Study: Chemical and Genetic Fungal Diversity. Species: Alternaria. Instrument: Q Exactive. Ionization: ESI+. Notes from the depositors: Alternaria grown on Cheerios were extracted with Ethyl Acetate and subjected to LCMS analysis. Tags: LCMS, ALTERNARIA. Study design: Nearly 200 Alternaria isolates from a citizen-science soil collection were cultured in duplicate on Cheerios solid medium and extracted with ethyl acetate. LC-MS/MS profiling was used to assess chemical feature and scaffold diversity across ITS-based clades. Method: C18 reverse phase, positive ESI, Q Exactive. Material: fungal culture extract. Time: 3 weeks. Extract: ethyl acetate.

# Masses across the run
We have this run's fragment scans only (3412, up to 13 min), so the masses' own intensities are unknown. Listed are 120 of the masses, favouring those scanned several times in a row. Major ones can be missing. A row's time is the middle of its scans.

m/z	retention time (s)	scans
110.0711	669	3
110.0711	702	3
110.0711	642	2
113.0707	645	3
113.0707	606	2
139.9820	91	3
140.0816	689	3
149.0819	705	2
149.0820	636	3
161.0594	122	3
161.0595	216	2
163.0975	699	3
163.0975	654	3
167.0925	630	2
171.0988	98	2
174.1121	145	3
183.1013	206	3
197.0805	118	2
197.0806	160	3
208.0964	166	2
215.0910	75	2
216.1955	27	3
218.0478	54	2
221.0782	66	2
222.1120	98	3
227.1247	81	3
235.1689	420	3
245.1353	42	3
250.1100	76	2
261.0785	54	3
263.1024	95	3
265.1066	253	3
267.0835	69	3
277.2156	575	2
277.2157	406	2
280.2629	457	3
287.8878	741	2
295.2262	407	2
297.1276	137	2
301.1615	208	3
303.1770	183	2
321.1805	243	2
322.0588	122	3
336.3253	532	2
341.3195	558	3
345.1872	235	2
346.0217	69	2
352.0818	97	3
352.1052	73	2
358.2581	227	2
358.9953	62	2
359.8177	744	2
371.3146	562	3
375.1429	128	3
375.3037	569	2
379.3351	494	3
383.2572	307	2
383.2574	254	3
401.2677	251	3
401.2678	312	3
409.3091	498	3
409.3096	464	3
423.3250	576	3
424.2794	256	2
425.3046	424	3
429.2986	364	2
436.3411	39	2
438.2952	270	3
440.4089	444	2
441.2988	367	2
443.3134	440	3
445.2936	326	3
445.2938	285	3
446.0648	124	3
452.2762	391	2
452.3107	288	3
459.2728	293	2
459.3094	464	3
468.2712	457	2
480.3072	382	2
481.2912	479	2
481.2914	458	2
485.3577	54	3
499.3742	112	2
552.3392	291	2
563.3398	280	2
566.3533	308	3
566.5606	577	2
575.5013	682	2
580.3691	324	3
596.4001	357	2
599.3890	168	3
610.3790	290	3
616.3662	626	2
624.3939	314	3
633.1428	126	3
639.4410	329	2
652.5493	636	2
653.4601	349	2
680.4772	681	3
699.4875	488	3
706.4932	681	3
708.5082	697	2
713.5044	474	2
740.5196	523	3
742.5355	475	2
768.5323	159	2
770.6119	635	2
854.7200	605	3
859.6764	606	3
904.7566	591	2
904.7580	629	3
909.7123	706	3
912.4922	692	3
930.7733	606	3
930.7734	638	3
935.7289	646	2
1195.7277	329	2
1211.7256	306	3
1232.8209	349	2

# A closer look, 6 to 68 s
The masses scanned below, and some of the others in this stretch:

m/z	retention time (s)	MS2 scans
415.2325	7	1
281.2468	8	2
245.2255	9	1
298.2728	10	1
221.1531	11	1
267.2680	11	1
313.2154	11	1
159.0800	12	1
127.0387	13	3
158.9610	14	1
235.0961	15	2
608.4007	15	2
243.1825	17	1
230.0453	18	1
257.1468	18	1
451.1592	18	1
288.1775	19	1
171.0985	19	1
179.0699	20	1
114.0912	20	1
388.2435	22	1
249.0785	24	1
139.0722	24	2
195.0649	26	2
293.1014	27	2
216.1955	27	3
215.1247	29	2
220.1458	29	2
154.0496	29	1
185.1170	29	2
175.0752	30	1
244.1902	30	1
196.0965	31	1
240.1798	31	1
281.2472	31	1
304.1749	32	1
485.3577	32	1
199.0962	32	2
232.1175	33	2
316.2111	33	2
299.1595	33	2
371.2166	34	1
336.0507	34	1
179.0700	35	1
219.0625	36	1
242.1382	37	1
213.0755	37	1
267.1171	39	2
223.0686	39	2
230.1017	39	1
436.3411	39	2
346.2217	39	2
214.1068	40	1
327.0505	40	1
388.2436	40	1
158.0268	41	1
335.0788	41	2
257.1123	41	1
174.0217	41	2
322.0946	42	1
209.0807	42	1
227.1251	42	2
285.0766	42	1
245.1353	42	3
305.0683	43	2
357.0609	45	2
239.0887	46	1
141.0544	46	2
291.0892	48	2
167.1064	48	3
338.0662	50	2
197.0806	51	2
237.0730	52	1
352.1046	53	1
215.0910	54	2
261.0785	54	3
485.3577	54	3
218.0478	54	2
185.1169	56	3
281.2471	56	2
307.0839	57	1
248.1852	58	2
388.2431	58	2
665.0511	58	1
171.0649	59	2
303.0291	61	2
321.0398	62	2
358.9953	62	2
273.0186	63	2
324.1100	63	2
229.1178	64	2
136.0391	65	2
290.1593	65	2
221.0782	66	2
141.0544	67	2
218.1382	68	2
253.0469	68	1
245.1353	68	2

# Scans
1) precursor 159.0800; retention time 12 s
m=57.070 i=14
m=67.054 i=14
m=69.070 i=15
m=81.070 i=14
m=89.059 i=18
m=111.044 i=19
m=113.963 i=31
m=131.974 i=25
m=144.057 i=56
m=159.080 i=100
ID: Likely formula C11H10O ([M+H]+, ion C11H11O+).

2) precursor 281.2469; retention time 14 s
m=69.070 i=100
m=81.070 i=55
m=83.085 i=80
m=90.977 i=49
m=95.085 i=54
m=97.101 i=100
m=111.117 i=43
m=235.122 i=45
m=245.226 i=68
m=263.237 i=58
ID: Composition C18H33O2+; not identified further.
Peaks:
  69.070 C5H9+
  81.070 C6H9+
  83.085 C6H11+
  95.085 C7H11+
  97.101 C7H13+
  111.117 C8H15+
  245.226 C18H29+ (2 H2O lost)
  263.237 C18H31O+ (H2O lost)

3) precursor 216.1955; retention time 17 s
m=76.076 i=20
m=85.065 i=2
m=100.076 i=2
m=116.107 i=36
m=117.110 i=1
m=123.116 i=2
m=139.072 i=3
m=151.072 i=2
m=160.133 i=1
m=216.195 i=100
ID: Likely formula C12H25NO2 ([M+H]+, ion C12H26NO2+).
Peaks:
  76.076 C3H10NO+
  85.065 C5H9O+
  100.076 C5H10NO+
  116.107 C6H14NO+
  123.116 C9H15+
  216.195 C12H26NO2+ (precursor)

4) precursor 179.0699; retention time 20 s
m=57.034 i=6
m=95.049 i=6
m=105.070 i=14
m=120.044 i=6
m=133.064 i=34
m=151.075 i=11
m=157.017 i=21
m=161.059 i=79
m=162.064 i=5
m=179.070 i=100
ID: Composition C10H11O3+; not identified further.
Peaks:
  57.034 C3H5O+
  95.049 C6H7O+ (C4H4O2 lost)
  105.070 C8H9+ (C2H2O3 lost)
  133.064 C9H9O+ (CH2O2 lost)
  151.075 C9H11O2+ (CO lost)
  161.059 C10H9O2+ (H2O lost)
  179.070 C10H11O3+ (precursor)

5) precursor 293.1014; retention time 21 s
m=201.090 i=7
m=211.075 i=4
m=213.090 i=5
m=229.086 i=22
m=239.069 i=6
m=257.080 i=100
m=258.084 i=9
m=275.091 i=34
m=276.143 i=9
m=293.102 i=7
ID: Tentative: Altenuene (C15H16O6, [M+H]+), COc1cc(O)c2c(c1)C1=CC(O)C(O)CC1(C)OC2=O, or a close isomer.
Peaks:
  201.090 C13H13O2+ (C2H4O4 lost)
  211.075 C14H11O2+
  213.090 C14H13O2+ (CH4O4 lost)
  229.086 C14H13O3+ (CH2O2 + H2O lost)
  239.069 C15H11O3+ (3 H2O lost)
  257.080 C15H13O4+ (2 H2O lost)
  275.091 C15H15O5+ (H2O lost)
  293.102 C15H17O6+ (precursor)

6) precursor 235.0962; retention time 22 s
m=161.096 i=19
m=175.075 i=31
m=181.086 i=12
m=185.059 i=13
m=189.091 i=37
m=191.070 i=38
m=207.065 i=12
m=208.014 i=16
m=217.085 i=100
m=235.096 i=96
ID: Likely formula C13H14O4 ([M+H]+, ion C13H15O4+).
Peaks:
  161.096 C11H13O+ (C2H2O3 lost)
  175.075 C11H11O2+ (C2H4O2 lost)
  181.086 C10H13O3+ (C3H2O lost)
  185.059 C12H9O2+
  189.091 C12H13O2+ (CH2O2 lost)
  191.070 C11H11O3+ (C2H4O lost)
  207.065 C11H11O4+ (C2H4 lost)
  217.085 C13H13O3+ (H2O lost)
  235.096 C13H15O4+ (precursor)

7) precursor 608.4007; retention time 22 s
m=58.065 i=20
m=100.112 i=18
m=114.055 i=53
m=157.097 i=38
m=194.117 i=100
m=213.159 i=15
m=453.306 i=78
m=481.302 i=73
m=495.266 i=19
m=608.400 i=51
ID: Likely formula C31H53N5O7 ([M+H]+, ion C31H54N5O7+). Class: Peptidomimetics.
Peaks:
  58.065 C3H8N+
  100.112 C6H14N+
  114.055 C5H8NO2+
  157.097 C7H13N2O2+
  194.117 C11H16NO2+
  213.159 C11H21N2O2+
  453.306 C23H41N4O5+
  481.302 C24H41N4O6+
  608.400 C31H54N5O7+ (precursor)
Structure candidates for C31H53N5O7 [M+H]+, most likely first:
  CCC(C)C1NC(=O)C2CCCN2C(=O)C(C(C)CC)OC(=O)CCNC(=O)C(C)N(C)C(=O)C(C(C)CC)N(C)C1=O 0.07
  CCC(C)C1N=C(O)C2CCCN2C(=O)C(CC(C)C)OC(=O)CCN=C(O)C(C)N(C)C(=O)C(C(C)CC)N(C)C1=O 0.06
  something else 0.87

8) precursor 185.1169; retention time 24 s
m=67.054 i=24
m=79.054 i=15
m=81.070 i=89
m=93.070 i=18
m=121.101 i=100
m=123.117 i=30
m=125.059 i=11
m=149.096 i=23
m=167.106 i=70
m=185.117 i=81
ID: Composition C10H17O3+; not identified further.
Peaks:
  67.054 C5H7+
  79.054 C6H7+
  81.070 C6H9+
  93.070 C7H9+ (C3H8O3 lost)
  121.101 C9H13+ (CH2O2 + H2O lost)
  123.117 C9H15+ (CH2O3 lost)
  125.059 C7H9O2+ (C3H8O lost)
  149.096 C10H13O+ (2 H2O lost)
  167.106 C10H15O2+ (H2O lost)
  185.117 C10H17O3+ (precursor)

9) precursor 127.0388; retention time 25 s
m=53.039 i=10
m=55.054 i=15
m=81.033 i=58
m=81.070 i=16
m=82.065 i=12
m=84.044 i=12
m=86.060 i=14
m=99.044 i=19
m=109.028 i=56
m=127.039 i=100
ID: Composition C6H7O3+; not identified further.
Peaks:
  53.039 C4H5+ (C2H2O3 lost)
  55.054 C4H7+ (C2O3 lost)
  81.033 C5H5O+ (CH2O2 lost)
  99.044 C5H7O2+ (CO lost)
  109.028 C6H5O2+ (H2O lost)
  127.039 C6H7O3+ (precursor)

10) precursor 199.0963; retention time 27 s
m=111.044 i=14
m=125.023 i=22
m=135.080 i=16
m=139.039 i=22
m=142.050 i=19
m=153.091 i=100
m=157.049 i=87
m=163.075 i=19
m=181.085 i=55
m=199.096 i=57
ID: Likely formula C10H14O4 ([M+H]+, ion C10H15O4+).
Peaks:
  111.044 C6H7O2+ (C4H8O2 lost)
  125.023 C6H5O3+ (C4H10O lost)
  135.080 C9H11O+ (CH2O2 + H2O lost)
  139.039 C7H7O3+ (C3H8O lost)
  153.091 C9H13O2+ (CH2O2 lost)
  157.049 C7H9O4+ (C3H6 lost)
  163.075 C10H11O2+ (2 H2O lost)
  181.085 C10H13O3+ (H2O lost)
  199.096 C10H15O4+ (precursor)

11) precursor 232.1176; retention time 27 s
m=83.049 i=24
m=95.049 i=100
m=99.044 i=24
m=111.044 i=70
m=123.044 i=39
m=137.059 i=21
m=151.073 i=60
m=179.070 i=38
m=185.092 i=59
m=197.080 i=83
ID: Likely formula C10H14O5 ([M+NH4]+, ion C10H18NO5+).
Peaks:
  83.049 C5H7O+
  95.049 C6H7O+
  99.044 C5H7O2+
  111.044 C6H7O2+
  123.044 C7H7O2+
  137.059 C8H9O2+
  179.070 C10H11O3+ (2 H2O + NH3 lost)
  197.080 C10H13O4+ (H2O + NH3 lost)

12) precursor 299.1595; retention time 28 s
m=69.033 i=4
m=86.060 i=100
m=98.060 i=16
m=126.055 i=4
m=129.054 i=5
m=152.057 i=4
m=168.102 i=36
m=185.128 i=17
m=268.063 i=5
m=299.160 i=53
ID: Tentative composition C14H23N2O5+.
Peaks:
  69.033 C4H5O+
  86.060 C4H8NO+
  98.060 C5H8NO+
  126.055 C6H8NO2+
  129.054 C6H9O3+
  168.102 C9H14NO2+
  185.128 C9H17N2O2+
  299.160 C14H23N2O5+ (precursor)

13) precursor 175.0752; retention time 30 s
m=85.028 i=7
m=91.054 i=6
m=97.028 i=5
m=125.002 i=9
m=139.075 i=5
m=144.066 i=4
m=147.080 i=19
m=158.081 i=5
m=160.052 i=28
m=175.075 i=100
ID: Composition C11H11O2+; not identified further.
Peaks:
  85.028 C4H5O2+ (C7H6 lost)
  91.054 C7H7+ (C4H4O2 lost)
  97.028 C5H5O2+ (C6H6 lost)
  147.080 C10H11O+ (CO lost)
  160.052 C10H8O2+•
  175.075 C11H11O2+ (precursor)

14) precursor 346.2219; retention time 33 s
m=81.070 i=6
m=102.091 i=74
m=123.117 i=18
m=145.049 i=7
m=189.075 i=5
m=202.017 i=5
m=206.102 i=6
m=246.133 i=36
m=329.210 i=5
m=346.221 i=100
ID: Likely formula C17H31NO6 ([M+H]+, ion C17H32NO6+).
Peaks:
  81.070 C6H9+
  102.091 C5H12NO+
  123.117 C9H15+
  145.049 C6H9O4+
  189.075 C8H13O5+
  206.102 C8H16NO5+
  246.133 C11H20NO5+
  346.221 C17H32NO6+ (precursor)
Structure candidates for C17H31NO6 [M+H]+, most likely first:
  CC1(C)CC(O)CC(C)(C)N1CCOC(=O)CCC(=O)OCCO (in silico) 0.16
  COC(=O)CC(OCCN1C(C)(C)CC(O)CC1(C)C)C(=O)OC 0.03
  something else 0.81

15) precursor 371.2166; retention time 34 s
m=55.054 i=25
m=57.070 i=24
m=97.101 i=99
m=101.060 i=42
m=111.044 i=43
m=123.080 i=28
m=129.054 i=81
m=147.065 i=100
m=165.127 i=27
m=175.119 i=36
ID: Formula C18H30N2O6 ([M+H]+), rings plus double bonds: 5. No structure assigned.
Peaks:
  55.054 C4H7+
  57.070 C4H9+
  97.101 C7H13+
  101.060 C5H9O2+
  111.044 C6H7O2+
  123.080 C8H11O+
  129.054 C6H9O3+
  147.065 C6H11O4+
  165.127 C11H17O+

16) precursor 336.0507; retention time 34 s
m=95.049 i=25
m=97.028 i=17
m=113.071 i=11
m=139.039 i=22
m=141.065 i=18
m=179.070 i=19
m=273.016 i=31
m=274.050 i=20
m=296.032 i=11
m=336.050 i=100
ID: Likely formula C13H15NO6S ([M+Na]+, ion C13H15NNaO6S+). Another ion of the same compound would help confirm this.
Peaks:
  95.049 C6H7O+
  97.028 C5H5O2+
  139.039 C7H7O3+
  179.070 C10H11O3+
  274.050 C12H13NNaO3S+ (CH2O3 lost)
  296.032 C11H13NaO6S+•
  336.050 C13H15NNaO6S+ (precursor)

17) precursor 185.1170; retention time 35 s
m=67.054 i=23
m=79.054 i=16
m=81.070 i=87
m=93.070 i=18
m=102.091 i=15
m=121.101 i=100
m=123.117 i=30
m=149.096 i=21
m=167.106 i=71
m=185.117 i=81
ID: Composition C10H17O3+; not identified further.
Peaks:
  67.054 C5H7+
  79.054 C6H7+
  81.070 C6H9+
  93.070 C7H9+ (C3H8O3 lost)
  121.101 C9H13+ (CH2O2 + H2O lost)
  123.117 C9H15+ (CH2O3 lost)
  149.096 C10H13O+ (2 H2O lost)
  167.106 C10H15O2+ (H2O lost)
  185.117 C10H17O3+ (precursor)

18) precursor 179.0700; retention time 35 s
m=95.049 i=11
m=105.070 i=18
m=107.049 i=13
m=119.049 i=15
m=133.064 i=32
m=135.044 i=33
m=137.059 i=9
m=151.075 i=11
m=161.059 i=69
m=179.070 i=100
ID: Composition C10H11O3+; not identified further.
Peaks:
  95.049 C6H7O+ (C4H4O2 lost)
  105.070 C8H9+ (C2H2O3 lost)
  107.049 C7H7O+ (C3H4O2 lost)
  119.049 C8H7O+ (C2H4O2 lost)
  133.064 C9H9O+ (CH2O2 lost)
  135.044 C8H7O2+ (C2H4O lost)
  137.059 C8H9O2+ (C2H2O lost)
  151.075 C9H11O2+ (CO lost)
  161.059 C10H9O2+ (H2O lost)
  179.070 C10H11O3+ (precursor)

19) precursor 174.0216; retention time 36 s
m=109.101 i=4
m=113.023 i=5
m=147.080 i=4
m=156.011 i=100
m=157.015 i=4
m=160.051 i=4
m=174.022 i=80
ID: Tentative composition C6H8NO3S+.
Peaks:
  113.023 C5H5O3+ (CH3NS lost)
  156.011 C6H6NO2S+ (H2O lost)
  174.022 C6H8NO3S+ (precursor)
Structure candidates for C6H7NO3S [M+H]+, most likely first:
  2-(1-hydroxyethyl)-1,3-thiazole-4-carboxylic acid, CC(O)c1nc(C(=O)O)cs1 0.13
  something else 0.87

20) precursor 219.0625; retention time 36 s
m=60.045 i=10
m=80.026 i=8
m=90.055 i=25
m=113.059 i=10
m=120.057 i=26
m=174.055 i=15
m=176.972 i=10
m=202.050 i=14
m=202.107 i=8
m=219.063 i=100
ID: By mass alone: 113.059 C6H9O2+, 90.055 C3H8NO2+, 60.045 C2H6NO+. No confident formula. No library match.

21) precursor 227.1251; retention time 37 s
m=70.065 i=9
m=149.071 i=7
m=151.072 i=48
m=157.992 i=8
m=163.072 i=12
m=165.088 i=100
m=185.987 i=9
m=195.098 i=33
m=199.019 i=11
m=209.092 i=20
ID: Tentative composition C10H20NaO4+. Another ion of the same compound would help confirm this.
Peaks:
  151.072 C7H12NaO2+ (C3H8O2 lost)
  165.088 C8H14NaO2+ (C2H6O2 lost)
  195.098 C9H16NaO3+ (CH4O lost)

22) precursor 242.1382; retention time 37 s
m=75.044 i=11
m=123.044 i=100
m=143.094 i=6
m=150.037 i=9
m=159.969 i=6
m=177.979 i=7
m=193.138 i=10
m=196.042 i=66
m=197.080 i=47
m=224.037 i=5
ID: Likely formula C12H16O4 ([M+NH4]+, ion C12H20NO4+).
Peaks:
  75.044 C3H7O2+
  123.044 C7H7O2+
  197.080 C10H13O4+ (C2H7N lost)

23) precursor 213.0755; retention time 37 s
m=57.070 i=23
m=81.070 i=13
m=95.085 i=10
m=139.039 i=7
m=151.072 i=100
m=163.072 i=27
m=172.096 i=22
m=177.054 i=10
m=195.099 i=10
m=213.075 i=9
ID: Composition C10H13O5+; not identified further. Much of the strong signal is not assigned to this ion.

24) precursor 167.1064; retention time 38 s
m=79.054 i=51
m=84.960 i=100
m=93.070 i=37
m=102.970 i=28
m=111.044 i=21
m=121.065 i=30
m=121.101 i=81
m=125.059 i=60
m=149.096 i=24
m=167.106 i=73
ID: Likely formula C10H14O2 ([M+H]+, ion C10H15O2+).
Peaks:
  79.054 C6H7+ (C4H8O2 lost)
  93.070 C7H9+ (C3H6O2 lost)
  111.044 C6H7O2+ (C4H8 lost)
  121.065 C8H9O+ (C2H6O lost)
  121.101 C9H13+ (CH2O2 lost)
  125.059 C7H9O2+ (C3H6 lost)
  149.096 C10H13O+ (H2O lost)
  167.106 C10H15O2+ (precursor)
Structure candidates for C10H14O2 [M+H]+, most likely first:
  Perillic acid, C=C(C)C1CC=C(C(=O)O)CC1 0.20
  myrtenic acid, CC1(C)C2CC=C(C(=O)O)C1C2 0.06
  something else 0.74

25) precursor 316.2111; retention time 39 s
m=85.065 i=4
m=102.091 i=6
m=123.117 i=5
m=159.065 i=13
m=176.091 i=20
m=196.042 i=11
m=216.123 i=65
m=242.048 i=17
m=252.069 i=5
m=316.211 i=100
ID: [M+H]+ of C16H29NO5; best candidate, uncertain: COC(=O)CCC(=O)OCCN1C(C)(C)CC(O)CC1(C)C.
Peaks:
  85.065 C5H9O+
  102.091 C5H12NO+
  123.117 C9H15+
  159.065 C7H11O4+
  176.091 C7H14NO4+
  216.123 C10H18NO4+
  316.211 C16H30NO5+ (precursor)
Structure candidates for C16H29NO5 [M+H]+, most likely first:
  COC(=O)CCC(=O)OCCN1C(C)(C)CC(O)CC1(C)C 0.63
  C=C(CC(=O)OC)OOCCN1C(C)(C)CC(O)CC1(C)C 0.06
  COC(=O)CCC(=O)OCCN1C(C)(C)CCC(O)C1(C)C 0.03
  something else 0.28

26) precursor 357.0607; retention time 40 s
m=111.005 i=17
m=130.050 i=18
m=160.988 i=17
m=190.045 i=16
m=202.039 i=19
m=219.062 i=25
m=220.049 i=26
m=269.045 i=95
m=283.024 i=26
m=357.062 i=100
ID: By mass alone: 130.050 C5H8NO3+. No confident formula. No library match.

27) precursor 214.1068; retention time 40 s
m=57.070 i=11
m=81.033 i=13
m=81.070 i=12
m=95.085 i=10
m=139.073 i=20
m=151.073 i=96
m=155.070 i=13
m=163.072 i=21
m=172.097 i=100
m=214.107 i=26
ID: Likely formula C10H15NO4 ([M+H]+, ion C10H16NO4+).
Peaks:
  57.070 C4H9+
  81.033 C5H5O+
  81.070 C6H9+
  95.085 C7H11+
  155.070 C8H11O3+ (C2H5NO lost)
  172.097 C8H14NO3+ (C2H2O lost)
  214.107 C10H16NO4+ (precursor)

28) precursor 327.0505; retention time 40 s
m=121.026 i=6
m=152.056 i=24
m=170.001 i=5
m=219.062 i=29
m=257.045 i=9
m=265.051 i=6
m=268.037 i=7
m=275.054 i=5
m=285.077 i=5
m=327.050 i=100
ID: Likely formula C12H16O7S ([M+Na]+, ion C12H16NaO7S+).
Peaks:
  121.026 C5H6NaO2+
  219.062 C10H12NaO4+
  257.045 C9H14NaO5S+ (C3H2O2 lost)
  268.037 C10H13NaO5S+•
  327.050 C12H16NaO7S+ (precursor)

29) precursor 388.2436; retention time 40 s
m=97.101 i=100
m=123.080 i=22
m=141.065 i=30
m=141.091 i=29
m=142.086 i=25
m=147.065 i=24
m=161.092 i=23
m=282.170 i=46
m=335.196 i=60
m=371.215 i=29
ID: Likely formula C18H30N2O6 ([M+NH4]+, ion C18H34N3O6+).
Peaks:
  97.101 C7H13+
  123.080 C8H11O+
  141.065 C6H9N2O2+
  141.091 C8H13O2+
  142.086 C7H12NO2+
  147.065 C6H11O4+
  161.092 C6H13N2O3+
  282.170 C15H24NO4+
  335.196 C18H27N2O4+ (2 H2O + NH3 lost)

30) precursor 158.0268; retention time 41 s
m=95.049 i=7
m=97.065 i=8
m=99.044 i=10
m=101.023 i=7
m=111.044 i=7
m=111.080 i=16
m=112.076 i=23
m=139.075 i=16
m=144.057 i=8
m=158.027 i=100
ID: Tentative composition C6H8NO2S+. The call may need more than this one scan.

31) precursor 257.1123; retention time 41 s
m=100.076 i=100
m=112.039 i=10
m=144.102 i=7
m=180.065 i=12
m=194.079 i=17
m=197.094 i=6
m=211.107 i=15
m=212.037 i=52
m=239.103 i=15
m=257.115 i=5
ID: Tentative composition C11H17N2O5+.
Peaks:
  100.076 C5H10NO+
  112.039 C5H6NO2+
  144.102 C7H14NO2+
  180.065 C9H10NO3+ (C2H7NO2 lost)
  211.107 C10H15N2O3+ (CH2O2 lost)
  257.115 C11H17N2O5+ (precursor)

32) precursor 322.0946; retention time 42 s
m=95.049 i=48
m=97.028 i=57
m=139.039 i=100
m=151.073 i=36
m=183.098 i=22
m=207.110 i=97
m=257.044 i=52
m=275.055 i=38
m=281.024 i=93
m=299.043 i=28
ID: Elutes with scan 28, and the two masses fit one molecule, C12H16O7S, as [M+Na]+ there and [M+NH4]+ here. The ion is then C12H20NO7S+.
Peaks:
  95.049 C6H7O+
  97.028 C5H5O2+
  139.039 C7H7O3+

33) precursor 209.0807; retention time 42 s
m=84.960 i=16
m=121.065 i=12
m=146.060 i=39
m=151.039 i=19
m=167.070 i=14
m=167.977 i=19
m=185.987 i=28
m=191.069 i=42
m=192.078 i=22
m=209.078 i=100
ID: Mass differences fit H2O to 191.069, C2H2O to 167.070. By mass alone: 167.070 C9H11O3+, 121.065 C8H9O+. No confident formula. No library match.

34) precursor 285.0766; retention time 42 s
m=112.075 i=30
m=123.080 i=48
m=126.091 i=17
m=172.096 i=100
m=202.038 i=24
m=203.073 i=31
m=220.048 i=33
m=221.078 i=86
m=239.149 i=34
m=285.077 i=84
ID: By mass alone: 126.091 C7H12NO+, 112.075 C6H10NO+. No confident formula. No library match.

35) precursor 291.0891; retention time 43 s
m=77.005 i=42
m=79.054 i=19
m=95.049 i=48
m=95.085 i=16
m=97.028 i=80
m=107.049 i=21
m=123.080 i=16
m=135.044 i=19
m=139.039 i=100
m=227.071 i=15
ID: Likely formula C12H18O6S ([M+H]+, ion C12H19O6S+).
Peaks:
  77.005 C2H5OS+
  79.054 C6H7+
  95.049 C6H7O+
  95.085 C7H11+
  97.028 C5H5O2+
  107.049 C7H7O+
  123.080 C8H11O+
  135.044 C8H7O2+
  139.039 C7H7O3+

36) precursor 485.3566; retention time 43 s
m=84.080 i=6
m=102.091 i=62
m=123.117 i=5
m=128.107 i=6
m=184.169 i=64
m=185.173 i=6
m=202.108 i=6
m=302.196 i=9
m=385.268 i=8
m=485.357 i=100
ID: Likely formula C26H48N2O6 ([M+H]+, ion C26H49N2O6+). Class: Piperidines.
Peaks:
  84.080 C5H10N+
  102.091 C5H12NO+
  123.117 C9H15+
  128.107 C7H14NO+
  184.169 C11H22NO+
  202.108 C9H16NO4+
  302.196 C15H28NO5+
  485.357 C26H49N2O6+ (precursor)
Structure candidates for C26H48N2O6 [M+H]+, most likely first:
  CC1(C)CC(OC(=O)CCC(=O)OC2CC(C)(C)N(CCO)C(C)(C)C2)CC(C)(C)N1CCO 0.49
  CCON1C(C)(C)CC(OC(=O)CCC(=O)OC2CC(C)(C)N(OCC)C(C)(C)C2)CC1(C)C 0.05
  something else 0.46

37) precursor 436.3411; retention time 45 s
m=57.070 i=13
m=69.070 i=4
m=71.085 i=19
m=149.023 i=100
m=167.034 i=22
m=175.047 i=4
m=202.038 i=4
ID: Likely formula C26H42O4 ([M+NH4]+, ion C26H46NO4+). Class: Benzene and substituted derivatives.
Peaks:
  57.070 C4H9+
  69.070 C5H9+
  71.085 C5H11+
  149.023 C8H5O3+
  167.034 C8H7O4+
Structure candidates for C26H42O4 [M+NH4]+, most likely first:
  Dinonyl phthalate, CCCCCCCCCOC(=O)c1ccccc1C(=O)OCCCCCCCCC 0.11
  Octyl decyl phthalate, CCCCCCCCCCOC(=O)c1ccccc1C(=O)OCCCCCCCC 0.05
  1-O-heptyl 2-O-undecyl benzene-1,2-dicarboxylate, CCCCCCCCCCCOC(=O)c1ccccc1C(=O)OCCCCCCC 0.04
  bis(2-ethylheptyl) benzene-1,2-dicarboxylate, CCCCCC(CC)COC(=O)c1ccccc1C(=O)OCC(CC)CCCCC 0.03
  something else 0.77

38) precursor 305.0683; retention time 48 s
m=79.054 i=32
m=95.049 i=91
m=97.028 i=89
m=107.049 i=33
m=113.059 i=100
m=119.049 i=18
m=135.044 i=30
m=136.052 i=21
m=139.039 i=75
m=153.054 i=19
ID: Comes out with scan 28, and the two masses fit one molecule, C12H16O7S, as [M+Na]+ there and [M+H]+ here. That would make the ion C12H17O7S+.
Peaks:
  79.054 C6H7+
  95.049 C6H7O+
  97.028 C5H5O2+
  107.049 C7H7O+
  113.059 C6H9O2+
  119.049 C8H7O+
  135.044 C8H7O2+
  136.052 C8H8O2+•
  139.039 C7H7O3+
  153.054 C8H9O3+

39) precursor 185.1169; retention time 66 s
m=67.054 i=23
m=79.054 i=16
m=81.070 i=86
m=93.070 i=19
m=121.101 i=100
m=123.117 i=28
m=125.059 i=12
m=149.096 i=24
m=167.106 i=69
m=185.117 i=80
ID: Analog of Loliolide (CC1(C)CC(O)CC2(C)OC(=O)C=C12); mass difference -12.0000, -C. Ion C10H17O3+, neutral C10H16O3. The scaffold is a hypothesis.
Peaks:
  67.054 C5H7+
  79.054 C6H7+
  81.070 C6H9+
  93.070 C7H9+ (C3H8O3 lost)
  121.101 C9H13+ (CH2O2 + H2O lost)
  123.117 C9H15+ (CH2O3 lost)
  125.059 C7H9O2+ (C3H8O lost)
  149.096 C10H13O+ (2 H2O lost)
  167.106 C10H15O2+ (H2O lost)
  185.117 C10H17O3+ (precursor)

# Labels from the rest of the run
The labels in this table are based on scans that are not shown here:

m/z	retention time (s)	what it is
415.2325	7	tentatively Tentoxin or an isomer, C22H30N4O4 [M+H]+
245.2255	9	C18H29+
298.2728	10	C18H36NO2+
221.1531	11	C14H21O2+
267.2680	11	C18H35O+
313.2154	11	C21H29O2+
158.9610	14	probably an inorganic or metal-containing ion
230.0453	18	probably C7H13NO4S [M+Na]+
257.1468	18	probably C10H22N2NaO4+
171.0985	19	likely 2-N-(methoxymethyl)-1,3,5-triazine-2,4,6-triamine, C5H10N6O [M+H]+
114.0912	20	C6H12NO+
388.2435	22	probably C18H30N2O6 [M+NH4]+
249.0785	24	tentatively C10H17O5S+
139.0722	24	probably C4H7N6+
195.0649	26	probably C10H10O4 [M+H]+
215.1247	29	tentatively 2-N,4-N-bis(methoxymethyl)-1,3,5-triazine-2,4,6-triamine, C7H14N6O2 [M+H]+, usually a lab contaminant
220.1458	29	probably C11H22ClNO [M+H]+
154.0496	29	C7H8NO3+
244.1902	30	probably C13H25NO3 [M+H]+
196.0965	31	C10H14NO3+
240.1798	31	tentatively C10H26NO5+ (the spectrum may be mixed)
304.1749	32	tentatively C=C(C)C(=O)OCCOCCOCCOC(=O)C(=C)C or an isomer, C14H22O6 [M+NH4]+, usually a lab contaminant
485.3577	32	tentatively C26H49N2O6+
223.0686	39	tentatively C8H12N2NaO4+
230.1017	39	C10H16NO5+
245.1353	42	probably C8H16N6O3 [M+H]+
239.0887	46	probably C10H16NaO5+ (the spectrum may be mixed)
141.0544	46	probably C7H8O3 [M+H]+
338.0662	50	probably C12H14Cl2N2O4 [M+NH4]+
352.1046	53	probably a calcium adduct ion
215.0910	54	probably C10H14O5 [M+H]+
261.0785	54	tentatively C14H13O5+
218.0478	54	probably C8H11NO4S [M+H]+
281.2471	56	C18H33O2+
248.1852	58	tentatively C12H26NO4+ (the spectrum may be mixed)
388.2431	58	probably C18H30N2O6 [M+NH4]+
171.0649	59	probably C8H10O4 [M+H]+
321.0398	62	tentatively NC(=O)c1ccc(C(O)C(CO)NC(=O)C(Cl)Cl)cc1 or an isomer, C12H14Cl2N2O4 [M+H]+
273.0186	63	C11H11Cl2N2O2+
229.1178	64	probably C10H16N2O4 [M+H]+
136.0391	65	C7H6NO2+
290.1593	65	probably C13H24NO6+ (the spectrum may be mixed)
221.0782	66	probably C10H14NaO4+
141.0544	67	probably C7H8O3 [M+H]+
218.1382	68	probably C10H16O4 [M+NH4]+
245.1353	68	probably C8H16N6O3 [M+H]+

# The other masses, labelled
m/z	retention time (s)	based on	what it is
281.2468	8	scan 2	C18H33O2+
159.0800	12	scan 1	probably C11H10O [M+H]+
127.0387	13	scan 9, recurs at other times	C6H7O3+ (perhaps background, or a peak's tail)
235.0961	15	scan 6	probably C13H14O4 [M+H]+
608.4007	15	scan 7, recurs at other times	probably C31H53N5O7 [M+H]+ (perhaps background, or a peak's tail)
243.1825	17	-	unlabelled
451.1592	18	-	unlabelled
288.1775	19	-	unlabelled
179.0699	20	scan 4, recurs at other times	C10H11O3+ (perhaps background, or a peak's tail)
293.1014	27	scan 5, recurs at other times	tentatively Altenuene or an isomer, C15H16O6 [M+H]+ (perhaps background, or a peak's tail)
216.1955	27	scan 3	probably C12H25NO2 [M+H]+
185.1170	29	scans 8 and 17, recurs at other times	C10H17O3+ (perhaps background, or a peak's tail)
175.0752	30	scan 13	C11H11O2+
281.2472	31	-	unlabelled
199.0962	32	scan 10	probably C10H14O4 [M+H]+
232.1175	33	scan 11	probably C10H14O5 [M+NH4]+
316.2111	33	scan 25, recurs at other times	tentatively COC(=O)CCC(=O)OCCN1C(C)(C)CC(O)CC1(C)C, C16H29NO5 [M+H]+, usually a lab contaminant (perhaps background, or a peak's tail)
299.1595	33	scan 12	tentatively C14H23N2O5+
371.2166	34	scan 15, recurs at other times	probably C18H30N2O6 [M+H]+ (perhaps background, or a peak's tail)
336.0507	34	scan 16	probably C13H15NO6S [M+Na]+
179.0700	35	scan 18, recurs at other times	C10H11O3+ (perhaps background, or a peak's tail)
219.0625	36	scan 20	unlabelled
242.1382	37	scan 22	probably C12H16O4 [M+NH4]+
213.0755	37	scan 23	probably C10H13O5+ (the spectrum may be mixed)
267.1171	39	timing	probably [M+Na]+ of the molecule that gives 245.1353 (C8H16N6O3)
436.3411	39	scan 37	probably C26H42O4 [M+NH4]+
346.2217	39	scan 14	probably C17H31NO6 [M+H]+
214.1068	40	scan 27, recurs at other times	probably C10H15NO4 [M+H]+ (perhaps background, or a peak's tail)
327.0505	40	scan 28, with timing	probably [M+Na]+ of the molecule that gives 305.0683 (C12H16O7S)
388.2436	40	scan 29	probably C18H30N2O6 [M+NH4]+
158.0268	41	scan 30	tentatively C6H8NO2S+
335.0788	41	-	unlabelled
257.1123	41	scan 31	tentatively C11H17N2O5+
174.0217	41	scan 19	tentatively C6H8NO3S+
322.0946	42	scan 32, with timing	probably [M+NH4]+ of the molecule that gives 305.0683 (C12H16O7S)
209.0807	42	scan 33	unlabelled
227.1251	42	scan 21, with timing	tentatively C10H20NaO4+, though it may just be [M+H-H2O]+ of the molecule that gives 245.1353 (C8H16N6O3)
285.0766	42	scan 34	unlabelled
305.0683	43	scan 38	probably C12H16O7S [M+H]+
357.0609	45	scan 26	unlabelled
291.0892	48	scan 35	probably C12H18O6S [M+H]+
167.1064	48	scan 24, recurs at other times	probably C10H14O2 [M+H]+ (perhaps background, or a peak's tail)
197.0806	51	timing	probably [M+H-H2O]+ of the molecule that gives 215.0910 (C10H14O5)
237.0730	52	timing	probably [M+Na]+ of the molecule that gives 215.0910 (C10H14O5)
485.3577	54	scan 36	probably C26H48N2O6 [M+H]+
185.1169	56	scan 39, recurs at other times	C10H17O3+ (perhaps background, or a peak's tail)
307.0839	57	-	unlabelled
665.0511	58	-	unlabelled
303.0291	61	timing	probably [M+H-H2O]+ of the molecule that gives 321.0398 (tentatively NC(=O)c1ccc(C(O)C(CO)NC(=O)C(Cl)Cl)cc1 or an isomer)
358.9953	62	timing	probably [M+K]+ of the molecule that gives 321.0398 (tentatively NC(=O)c1ccc(C(O)C(CO)NC(=O)C(Cl)Cl)cc1 or an isomer)
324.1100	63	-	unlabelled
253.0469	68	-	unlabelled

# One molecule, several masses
- At 42 s, 2 masses probably come from one molecule, C8H16N6O3: 245.1353 [M+H]+ and 267.1171 [M+Na]+.
- At 43 s, 3 masses probably come from one molecule, C12H16O7S: 305.0683 [M+H]+, 327.0505 [M+Na]+ and 322.0946 [M+NH4]+.
- At 54 s, 3 masses probably come from one molecule, C10H14O5: 215.0910 [M+H]+, 237.0730 [M+Na]+ and 197.0806 [M+H-H2O]+.
- At 62 s, 3 masses probably come from one molecule, tentatively NC(=O)c1ccc(C(O)C(CO)NC(=O)C(Cl)Cl)cc1 or an isomer (C12H14Cl2N2O4): 321.0398 [M+H]+, 358.9953 [M+K]+ and 303.0291 [M+H-H2O]+.